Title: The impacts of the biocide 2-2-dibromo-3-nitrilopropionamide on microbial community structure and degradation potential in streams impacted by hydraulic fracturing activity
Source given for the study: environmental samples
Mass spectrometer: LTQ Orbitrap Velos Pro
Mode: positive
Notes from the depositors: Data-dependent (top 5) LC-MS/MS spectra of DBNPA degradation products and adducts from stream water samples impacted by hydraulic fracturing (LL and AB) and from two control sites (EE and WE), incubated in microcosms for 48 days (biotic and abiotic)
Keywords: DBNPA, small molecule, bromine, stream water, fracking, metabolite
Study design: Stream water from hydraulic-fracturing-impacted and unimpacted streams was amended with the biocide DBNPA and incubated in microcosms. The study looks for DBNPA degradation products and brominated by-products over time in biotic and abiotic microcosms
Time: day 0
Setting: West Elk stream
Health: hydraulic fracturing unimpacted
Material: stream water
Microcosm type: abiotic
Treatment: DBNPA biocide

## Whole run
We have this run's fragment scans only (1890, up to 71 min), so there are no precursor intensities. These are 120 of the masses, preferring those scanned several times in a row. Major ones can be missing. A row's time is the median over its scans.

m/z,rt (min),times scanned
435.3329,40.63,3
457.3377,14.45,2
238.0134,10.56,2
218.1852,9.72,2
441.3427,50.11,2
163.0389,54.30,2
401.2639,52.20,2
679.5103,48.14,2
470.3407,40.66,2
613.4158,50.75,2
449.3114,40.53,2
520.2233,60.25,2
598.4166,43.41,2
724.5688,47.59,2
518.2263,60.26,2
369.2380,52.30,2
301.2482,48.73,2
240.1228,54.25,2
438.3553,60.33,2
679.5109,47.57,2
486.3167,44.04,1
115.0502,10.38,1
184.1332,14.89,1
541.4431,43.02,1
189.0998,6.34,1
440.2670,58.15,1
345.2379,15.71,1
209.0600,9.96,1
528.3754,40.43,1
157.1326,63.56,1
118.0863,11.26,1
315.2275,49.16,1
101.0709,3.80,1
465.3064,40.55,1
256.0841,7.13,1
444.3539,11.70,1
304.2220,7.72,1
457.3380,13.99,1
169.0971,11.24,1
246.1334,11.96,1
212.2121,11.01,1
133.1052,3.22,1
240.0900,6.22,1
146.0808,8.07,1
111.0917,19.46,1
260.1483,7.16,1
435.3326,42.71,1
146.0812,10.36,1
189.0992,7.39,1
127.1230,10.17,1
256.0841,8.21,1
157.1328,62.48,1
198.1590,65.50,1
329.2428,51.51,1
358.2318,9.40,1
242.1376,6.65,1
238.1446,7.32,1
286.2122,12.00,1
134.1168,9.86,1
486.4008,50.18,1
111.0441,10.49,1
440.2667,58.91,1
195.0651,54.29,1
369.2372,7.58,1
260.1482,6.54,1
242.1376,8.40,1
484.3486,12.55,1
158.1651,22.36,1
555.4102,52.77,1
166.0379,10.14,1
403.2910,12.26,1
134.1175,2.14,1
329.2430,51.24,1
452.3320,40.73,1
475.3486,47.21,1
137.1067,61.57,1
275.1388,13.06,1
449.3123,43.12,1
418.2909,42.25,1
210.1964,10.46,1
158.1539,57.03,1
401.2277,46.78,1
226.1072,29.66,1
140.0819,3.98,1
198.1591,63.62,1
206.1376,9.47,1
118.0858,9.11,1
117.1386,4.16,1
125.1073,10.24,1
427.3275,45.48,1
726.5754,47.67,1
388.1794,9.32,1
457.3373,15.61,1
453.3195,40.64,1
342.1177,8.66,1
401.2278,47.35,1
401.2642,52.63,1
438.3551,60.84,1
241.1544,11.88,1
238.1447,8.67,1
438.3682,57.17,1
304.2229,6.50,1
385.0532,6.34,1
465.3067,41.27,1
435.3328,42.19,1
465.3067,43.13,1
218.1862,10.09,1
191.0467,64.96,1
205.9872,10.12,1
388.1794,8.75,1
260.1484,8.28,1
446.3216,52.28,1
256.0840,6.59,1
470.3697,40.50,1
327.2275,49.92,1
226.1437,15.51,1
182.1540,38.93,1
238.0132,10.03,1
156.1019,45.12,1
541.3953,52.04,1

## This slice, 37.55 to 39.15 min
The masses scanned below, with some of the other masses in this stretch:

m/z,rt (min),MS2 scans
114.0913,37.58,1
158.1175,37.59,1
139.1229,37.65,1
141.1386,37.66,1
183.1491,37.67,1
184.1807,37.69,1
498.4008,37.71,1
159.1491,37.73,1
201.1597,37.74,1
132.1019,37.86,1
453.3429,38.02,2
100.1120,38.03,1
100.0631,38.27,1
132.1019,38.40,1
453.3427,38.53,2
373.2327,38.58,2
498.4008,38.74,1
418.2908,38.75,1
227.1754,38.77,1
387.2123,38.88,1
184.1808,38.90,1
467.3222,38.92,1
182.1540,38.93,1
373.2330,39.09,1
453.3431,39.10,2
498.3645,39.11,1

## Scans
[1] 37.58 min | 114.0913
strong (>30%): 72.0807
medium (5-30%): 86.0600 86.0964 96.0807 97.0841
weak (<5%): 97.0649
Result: The ion is C6H12NO+.
Annotated peaks: m/z 97.0649 C6H9O+ loss of NH3; m/z 96.0807 C6H10N+ loss of H2O; m/z 86.0964 C5H12N+ loss of CO; m/z 86.0600 C4H8NO+ loss of C2H4; m/z 72.0807 C4H10N+ loss of C2H2O

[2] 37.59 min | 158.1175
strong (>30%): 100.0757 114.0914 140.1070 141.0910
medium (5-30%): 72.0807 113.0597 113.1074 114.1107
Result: C8H16NO2+; most likely C8H15NO2 as [M+H]+. No structure assigned.
Annotated peaks: m/z 141.0910 C8H13O2+ loss of NH3; m/z 140.1070 C8H14NO+ loss of H2O; m/z 114.0914 C6H12NO+ loss of C2H4O; m/z 113.0597 C6H9O2+ loss of C2H7N; m/z 100.0757 C5H10NO+ loss of C3H6O; m/z 72.0807 C4H10N+ loss of C4H6O2

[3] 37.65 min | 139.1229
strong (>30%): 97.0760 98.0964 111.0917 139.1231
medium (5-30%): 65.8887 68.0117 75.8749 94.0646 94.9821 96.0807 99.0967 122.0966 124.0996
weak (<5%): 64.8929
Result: The ion is C8H15N2+.
Annotated peaks: m/z 139.1231 C8H15N2+ (precursor); m/z 122.0966 C8H12N+ loss of NH3; m/z 111.0917 C6H11N2+ loss of C2H4; m/z 98.0964 C6H12N+ loss of C2H3N; m/z 97.0760 C5H9N2+ loss of C3H6; m/z 96.0807 C6H10N+ loss of C2H5N; m/z 94.0646 C6H8N+ loss of C2H7N

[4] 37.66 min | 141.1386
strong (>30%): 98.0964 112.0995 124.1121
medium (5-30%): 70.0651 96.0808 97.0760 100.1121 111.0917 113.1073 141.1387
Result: C8H17N2+; most likely C8H16N2 as [M+H]+. No structure assigned.
Annotated peaks: m/z 141.1387 C8H17N2+ (precursor); m/z 124.1121 C8H14N+ loss of NH3; m/z 113.1073 C6H13N2+ loss of C2H4; m/z 111.0917 C6H11N2+ loss of C2H6; m/z 100.1121 C6H14N+ loss of C2H3N; m/z 98.0964 C6H12N+ loss of C2H5N; m/z 97.0760 C5H9N2+ loss of C3H8; m/z 96.0808 C6H10N+ loss of C2H7N; m/z 70.0651 C4H8N+ loss of C4H9N

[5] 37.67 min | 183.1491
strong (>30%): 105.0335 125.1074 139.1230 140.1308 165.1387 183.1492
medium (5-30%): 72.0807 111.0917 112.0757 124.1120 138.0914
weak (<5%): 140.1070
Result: The ion is C10H19N2O+.
Annotated peaks: m/z 183.1492 C10H19N2O+ (precursor); m/z 165.1387 C10H17N2+ loss of H2O; m/z 140.1070 C8H14NO+ loss of C2H5N; m/z 139.1230 C8H15N2+ loss of C2H4O; m/z 138.0914 C8H12NO+ loss of C2H7N; m/z 125.1074 C7H13N2+ loss of C3H6O; m/z 124.1120 C8H14N+ loss of C2H5NO; m/z 112.0757 C6H10NO+ loss of C4H9N; m/z 111.0917 C6H11N2+ loss of C4H8O; m/z 72.0807 C4H10N+

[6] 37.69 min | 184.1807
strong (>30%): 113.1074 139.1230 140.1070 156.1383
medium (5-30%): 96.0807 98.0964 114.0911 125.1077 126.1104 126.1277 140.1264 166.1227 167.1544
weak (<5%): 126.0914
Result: The ion is C10H22N3+.
Annotated peaks: m/z 167.1544 C10H19N2+ loss of NH3; m/z 139.1230 C8H15N2+ loss of C2H7N; m/z 126.1277 C8H16N+ loss of C2H6N2; m/z 125.1077 C7H13N2+ loss of C3H9N; m/z 113.1074 C6H13N2+ loss of C4H9N; m/z 98.0964 C6H12N+ loss of C4H10N2; m/z 96.0807 C6H10N+ loss of C4H12N2

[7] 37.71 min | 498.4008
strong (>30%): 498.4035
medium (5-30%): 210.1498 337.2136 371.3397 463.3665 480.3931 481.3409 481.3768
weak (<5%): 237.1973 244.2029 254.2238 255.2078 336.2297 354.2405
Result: C26H52N5O4+; most likely C26H51N5O4 as [M+H]+. No structure assigned.
Annotated peaks: m/z 498.4035 C26H52N5O4+ (precursor); m/z 481.3768 C26H49N4O4+ loss of NH3; m/z 480.3931 C26H50N5O3+ loss of H2O; m/z 463.3665 C26H47N4O3+ loss of H2O + NH3; m/z 354.2405 C18H32N3O4+; m/z 336.2297 C20H32O4+•; m/z 255.2078 C14H27N2O2+; m/z 254.2238 C14H28N3O+; m/z 244.2029 C12H26N3O2+; m/z 237.1973 C14H25N2O+; m/z 210.1498 C12H20NO2+

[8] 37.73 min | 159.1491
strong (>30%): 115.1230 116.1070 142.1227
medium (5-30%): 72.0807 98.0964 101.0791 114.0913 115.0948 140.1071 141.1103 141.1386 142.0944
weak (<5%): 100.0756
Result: C8H19N2O+; most likely C8H18N2O as [M+H]+. No structure assigned.
Annotated peaks: m/z 142.1227 C8H16NO+ loss of NH3; m/z 141.1386 C8H17N2+ loss of H2O; m/z 116.1070 C6H14NO+ loss of C2H5N; m/z 115.1230 C6H15N2+ loss of C2H4O; m/z 114.0913 C6H12NO+ loss of C2H7N; m/z 100.0756 C5H10NO+ loss of C3H9N; m/z 98.0964 C6H12N+ loss of C2H7NO; m/z 72.0807 C4H10N+ loss of C4H9NO

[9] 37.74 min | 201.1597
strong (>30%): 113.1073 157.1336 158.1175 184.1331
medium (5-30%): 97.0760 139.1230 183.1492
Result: The ion is C10H21N2O2+.
Annotated peaks: m/z 184.1331 C10H18NO2+ loss of NH3; m/z 183.1492 C10H19N2O+ loss of H2O; m/z 158.1175 C8H16NO2+ loss of C2H5N; m/z 157.1336 C8H17N2O+ loss of C2H4O; m/z 139.1230 C8H15N2+ loss of C2H6O2; m/z 113.1073 C6H13N2+ loss of C4H8O2; m/z 97.0760 C5H9N2+

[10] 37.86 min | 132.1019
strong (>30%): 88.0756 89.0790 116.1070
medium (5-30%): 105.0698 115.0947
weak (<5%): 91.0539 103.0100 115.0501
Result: C6H14NO2+; most likely C6H13NO2 as [M+H]+. No structure assigned. Much of the strong signal is not assigned to this ion.

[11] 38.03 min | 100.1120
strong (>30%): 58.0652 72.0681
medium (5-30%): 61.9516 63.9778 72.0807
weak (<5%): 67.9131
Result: C6H14N+; most likely C6H13N as [M+H]+. No structure assigned. Much of the strong signal is not assigned to this ion.

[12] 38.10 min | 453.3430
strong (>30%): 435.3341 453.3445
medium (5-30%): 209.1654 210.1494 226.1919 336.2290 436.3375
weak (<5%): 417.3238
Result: [M+H]+ of C24H44N4O4; best candidate, uncertain: O=C1CCCCC(=O)NCCCCCCNC(=O)CCCCC(=O)NCCCCCCN1. Class: Lactams.
Annotated peaks: m/z 453.3445 C24H45N4O4+ (precursor); m/z 435.3341 C24H43N4O3+ loss of H2O; m/z 417.3238 C24H41N4O2+ loss of 2 H2O; m/z 336.2290 C18H30N3O3+; m/z 226.1919 C12H24N3O+; m/z 210.1494 C12H20NO2+; m/z 209.1654 C12H21N2O+
Possible structures for C24H44N4O4 [M+H]+ (probability): 65% O=C1CCCCC(=O)NCCCCCCNC(=O)CCCCC(=O)NCCCCCCN1; 8% O=C1CCCCCNC(=O)CCCCCNC(=O)CCCCCNC(=O)CCCCCN1; 27% other

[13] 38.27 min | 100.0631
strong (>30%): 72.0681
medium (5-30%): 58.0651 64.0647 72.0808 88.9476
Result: Losses from the precursor: CO to 72.0681. Small ions: 58.0651 C3H8N+.

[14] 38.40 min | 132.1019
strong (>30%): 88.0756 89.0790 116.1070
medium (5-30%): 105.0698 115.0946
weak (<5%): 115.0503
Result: C6H14NO2+; most likely C6H13NO2 as [M+H]+. No structure assigned. Much of the strong signal is not assigned to this ion.

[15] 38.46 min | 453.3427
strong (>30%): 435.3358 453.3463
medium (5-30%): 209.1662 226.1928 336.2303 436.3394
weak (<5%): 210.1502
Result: [M+H]+ of C24H44N4O4; best candidate, uncertain: O=C1CCCCC(=O)NCCCCCCNC(=O)CCCCC(=O)NCCCCCCN1. Class: Lactams.
Annotated peaks: m/z 453.3463 C24H45N4O4+ (precursor); m/z 435.3358 C24H43N4O3+ loss of H2O; m/z 210.1502 C12H20NO2+; m/z 209.1662 C12H21N2O+
Possible structures for C24H44N4O4 [M+H]+ (probability): 65% O=C1CCCCC(=O)NCCCCCCNC(=O)CCCCC(=O)NCCCCCCN1; 8% O=C1CCCCCNC(=O)CCCCCNC(=O)CCCCCNC(=O)CCCCCN1; 27% other

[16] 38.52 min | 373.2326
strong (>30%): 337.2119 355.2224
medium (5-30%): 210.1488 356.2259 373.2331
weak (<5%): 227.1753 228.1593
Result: C18H33N2O6+; most likely C18H32N2O6 as [M+H]+. No structure assigned.
Annotated peaks: m/z 373.2331 C18H33N2O6+ (precursor); m/z 355.2224 C18H31N2O5+ loss of H2O; m/z 337.2119 C18H29N2O4+ loss of 2 H2O; m/z 228.1593 C12H22NO3+; m/z 227.1753 C12H23N2O2+; m/z 210.1488 C12H20NO2+
Possible structures for C18H32N2O6 [M+H]+ (probability): 23% O=C(O)CCCCC(=O)NCCCCCCNC(=O)CCCCC(=O)O; 13% O=C(O)CCCCCNC(=O)CCCCCNC(=O)CCCCC(=O)O (in silico); 64% other

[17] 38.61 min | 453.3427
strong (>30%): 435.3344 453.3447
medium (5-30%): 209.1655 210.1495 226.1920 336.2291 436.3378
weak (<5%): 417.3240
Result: [M+H]+ of C24H44N4O4; best candidate, uncertain: O=C1CCCCC(=O)NCCCCCCNC(=O)CCCCC(=O)NCCCCCCN1. Class: Lactams.
Annotated peaks: m/z 453.3447 C24H45N4O4+ (precursor); m/z 435.3344 C24H43N4O3+ loss of H2O; m/z 417.3240 C24H41N4O2+ loss of 2 H2O; m/z 336.2291 C18H30N3O3+; m/z 226.1920 C12H24N3O+; m/z 210.1495 C12H20NO2+; m/z 209.1655 C12H21N2O+
Possible structures for C24H44N4O4 [M+H]+ (probability): 65% O=C1CCCCC(=O)NCCCCCCNC(=O)CCCCC(=O)NCCCCCCN1; 8% O=C1CCCCCNC(=O)CCCCCNC(=O)CCCCCNC(=O)CCCCCN1; 27% other

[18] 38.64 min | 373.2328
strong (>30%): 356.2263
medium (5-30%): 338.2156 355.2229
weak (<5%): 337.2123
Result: Tentative composition C18H33N2O6+. Much of the strong signal is not assigned to this ion.

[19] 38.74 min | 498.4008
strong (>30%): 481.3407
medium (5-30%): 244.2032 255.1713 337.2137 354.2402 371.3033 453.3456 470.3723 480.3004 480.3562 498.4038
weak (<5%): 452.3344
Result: Losses from the precursor: C2H4 to 470.3723, C2H7N to 453.3456.

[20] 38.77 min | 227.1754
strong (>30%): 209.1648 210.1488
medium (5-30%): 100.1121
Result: The ion is C12H23N2O2+.
Annotated peaks: m/z 210.1488 C12H20NO2+ loss of NH3; m/z 209.1648 C12H21N2O+ loss of H2O; m/z 100.1121 C6H14N+

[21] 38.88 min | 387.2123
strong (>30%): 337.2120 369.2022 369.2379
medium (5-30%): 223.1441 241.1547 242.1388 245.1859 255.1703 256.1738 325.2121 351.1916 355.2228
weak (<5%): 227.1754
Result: Losses from the precursor: H2O to 369.2022, 2 H2O to 351.1916, C5H8O4 to 255.1703, C6H10O4 to 241.1547.

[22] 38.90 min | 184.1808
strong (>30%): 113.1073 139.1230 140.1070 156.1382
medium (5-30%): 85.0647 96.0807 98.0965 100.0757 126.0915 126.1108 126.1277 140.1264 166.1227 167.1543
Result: Tentative composition C10H22N3+. This spectrum alone may not be enough to confirm it.
Annotated peaks: m/z 167.1543 C10H19N2+ loss of NH3; m/z 139.1230 C8H15N2+ loss of C2H7N; m/z 126.1277 C8H16N+ loss of C2H6N2; m/z 113.1073 C6H13N2+ loss of C4H9N; m/z 98.0965 C6H12N+ loss of C4H10N2; m/z 96.0807 C6H10N+ loss of C4H12N2

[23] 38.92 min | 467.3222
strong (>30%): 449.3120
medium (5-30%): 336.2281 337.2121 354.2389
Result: The ion is C24H43N4O5+.
Annotated peaks: m/z 449.3120 C24H41N4O4+ loss of H2O; m/z 354.2389 C18H32N3O4+; m/z 337.2121 C18H29N2O4+; m/z 336.2281 C18H30N3O3+

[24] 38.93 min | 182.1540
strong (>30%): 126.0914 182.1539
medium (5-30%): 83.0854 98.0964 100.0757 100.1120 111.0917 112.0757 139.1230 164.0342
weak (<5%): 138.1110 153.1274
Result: C11H20NO+; most likely C11H19NO as [M+H]+. No structure assigned.
Annotated peaks: m/z 182.1539 C11H20NO+ (precursor); m/z 153.1274 C10H17O+ loss of CH3N; m/z 126.0914 C7H12NO+ loss of C4H8; m/z 112.0757 C6H10NO+ loss of C5H10; m/z 100.1120 C6H14N+ loss of C5H6O; m/z 100.0757 C5H10NO+ loss of C6H10; m/z 98.0964 C6H12N+ loss of C5H8O; m/z 83.0854 C6H11+ loss of C5H9NO

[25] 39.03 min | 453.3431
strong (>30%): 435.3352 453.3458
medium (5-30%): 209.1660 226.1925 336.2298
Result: [M+H]+ of C24H44N4O4; best candidate, uncertain: O=C1CCCCC(=O)NCCCCCCNC(=O)CCCCC(=O)NCCCCCCN1. Class: Lactams.
Annotated peaks: m/z 453.3458 C24H45N4O4+ (precursor); m/z 435.3352 C24H43N4O3+ loss of H2O; m/z 209.1660 C12H21N2O+
Possible structures for C24H44N4O4 [M+H]+ (probability): 64% O=C1CCCCC(=O)NCCCCCCNC(=O)CCCCC(=O)NCCCCCCN1; 8% O=C1CCCCCNC(=O)CCCCCNC(=O)CCCCCNC(=O)CCCCCN1; 28% other

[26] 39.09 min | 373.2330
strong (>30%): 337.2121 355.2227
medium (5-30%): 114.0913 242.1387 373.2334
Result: C18H33N2O6+; most likely C18H32N2O6 as [M+H]+. No structure assigned.
Annotated peaks: m/z 373.2334 C18H33N2O6+ (precursor); m/z 355.2227 C18H31N2O5+ loss of H2O; m/z 337.2121 C18H29N2O4+ loss of 2 H2O; m/z 242.1387 C12H20NO4+; m/z 114.0913 C6H12NO+
Possible structures for C18H32N2O6 [M+H]+ (probability): 23% O=C(O)CCCCC(=O)NCCCCCCNC(=O)CCCCC(=O)O; 13% O=C(O)CCCCCNC(=O)CCCCCNC(=O)CCCCC(=O)O (in silico); 64% other

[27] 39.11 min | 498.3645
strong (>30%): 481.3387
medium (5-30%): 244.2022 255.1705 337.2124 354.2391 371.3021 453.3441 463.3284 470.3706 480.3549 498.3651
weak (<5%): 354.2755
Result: Losses from the precursor: NH3 to 481.3387, H2O to 480.3549, CO to 470.3706.

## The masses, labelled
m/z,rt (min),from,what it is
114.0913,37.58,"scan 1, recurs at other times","C6H12NO+ (perhaps background, or a peak's tail)"
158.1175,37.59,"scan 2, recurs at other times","probably C8H15NO2 [M+H]+ (perhaps background, or a peak's tail)"
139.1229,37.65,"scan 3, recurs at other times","C8H15N2+ (perhaps background, or a peak's tail)"
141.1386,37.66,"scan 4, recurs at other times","probably C8H16N2 [M+H]+ (perhaps background, or a peak's tail)"
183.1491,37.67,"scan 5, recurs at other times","C10H19N2O+ (perhaps background, or a peak's tail)"
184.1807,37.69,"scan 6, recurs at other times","C10H22N3+ (perhaps background, or a peak's tail)"
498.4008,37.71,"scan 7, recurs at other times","probably C26H51N5O4 [M+H]+ (perhaps background, or a peak's tail)"
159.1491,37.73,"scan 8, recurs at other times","probably C8H18N2O [M+H]+ (perhaps background, or a peak's tail)"
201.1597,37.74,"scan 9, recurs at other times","C10H21N2O2+ (perhaps background, or a peak's tail)"
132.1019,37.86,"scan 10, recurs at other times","probably C6H13NO2 [M+H]+ (the spectrum may be mixed) (perhaps background, or a peak's tail)"
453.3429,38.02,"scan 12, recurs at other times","tentatively O=C1CCCCC(=O)NCCCCCCNC(=O)CCCCC(=O)NCCCCCCN1, C24H44N4O4 [M+H]+, usually a lab contaminant (perhaps background, or a peak's tail)"
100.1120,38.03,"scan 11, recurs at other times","probably C6H13N [M+H]+ (the spectrum may be mixed) (perhaps background, or a peak's tail)"
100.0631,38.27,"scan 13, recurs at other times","not assigned (perhaps background, or a peak's tail)"
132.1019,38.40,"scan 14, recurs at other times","probably C6H13NO2 [M+H]+ (the spectrum may be mixed) (perhaps background, or a peak's tail)"
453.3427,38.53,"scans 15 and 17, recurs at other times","tentatively O=C1CCCCC(=O)NCCCCCCNC(=O)CCCCC(=O)NCCCCCCN1, C24H44N4O4 [M+H]+, usually a lab contaminant (perhaps background, or a peak's tail)"
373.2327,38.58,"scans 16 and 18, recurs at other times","probably C18H32N2O6 [M+H]+ (perhaps background, or a peak's tail)"
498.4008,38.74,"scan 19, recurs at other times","not assigned (perhaps background, or a peak's tail)"
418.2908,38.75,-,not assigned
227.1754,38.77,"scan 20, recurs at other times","C12H23N2O2+ (perhaps background, or a peak's tail)"
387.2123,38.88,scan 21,not assigned
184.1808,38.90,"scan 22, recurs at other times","tentatively C10H22N3+ (perhaps background, or a peak's tail)"
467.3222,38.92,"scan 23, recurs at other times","C24H43N4O5+ (perhaps background, or a peak's tail)"
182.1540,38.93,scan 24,probably C11H19NO [M+H]+
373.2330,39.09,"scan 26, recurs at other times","probably C18H32N2O6 [M+H]+ (perhaps background, or a peak's tail)"
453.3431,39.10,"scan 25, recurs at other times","tentatively O=C1CCCCC(=O)NCCCCCCNC(=O)CCCCC(=O)NCCCCCCN1, C24H44N4O4 [M+H]+, usually a lab contaminant (perhaps background, or a peak's tail)"
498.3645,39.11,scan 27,not assigned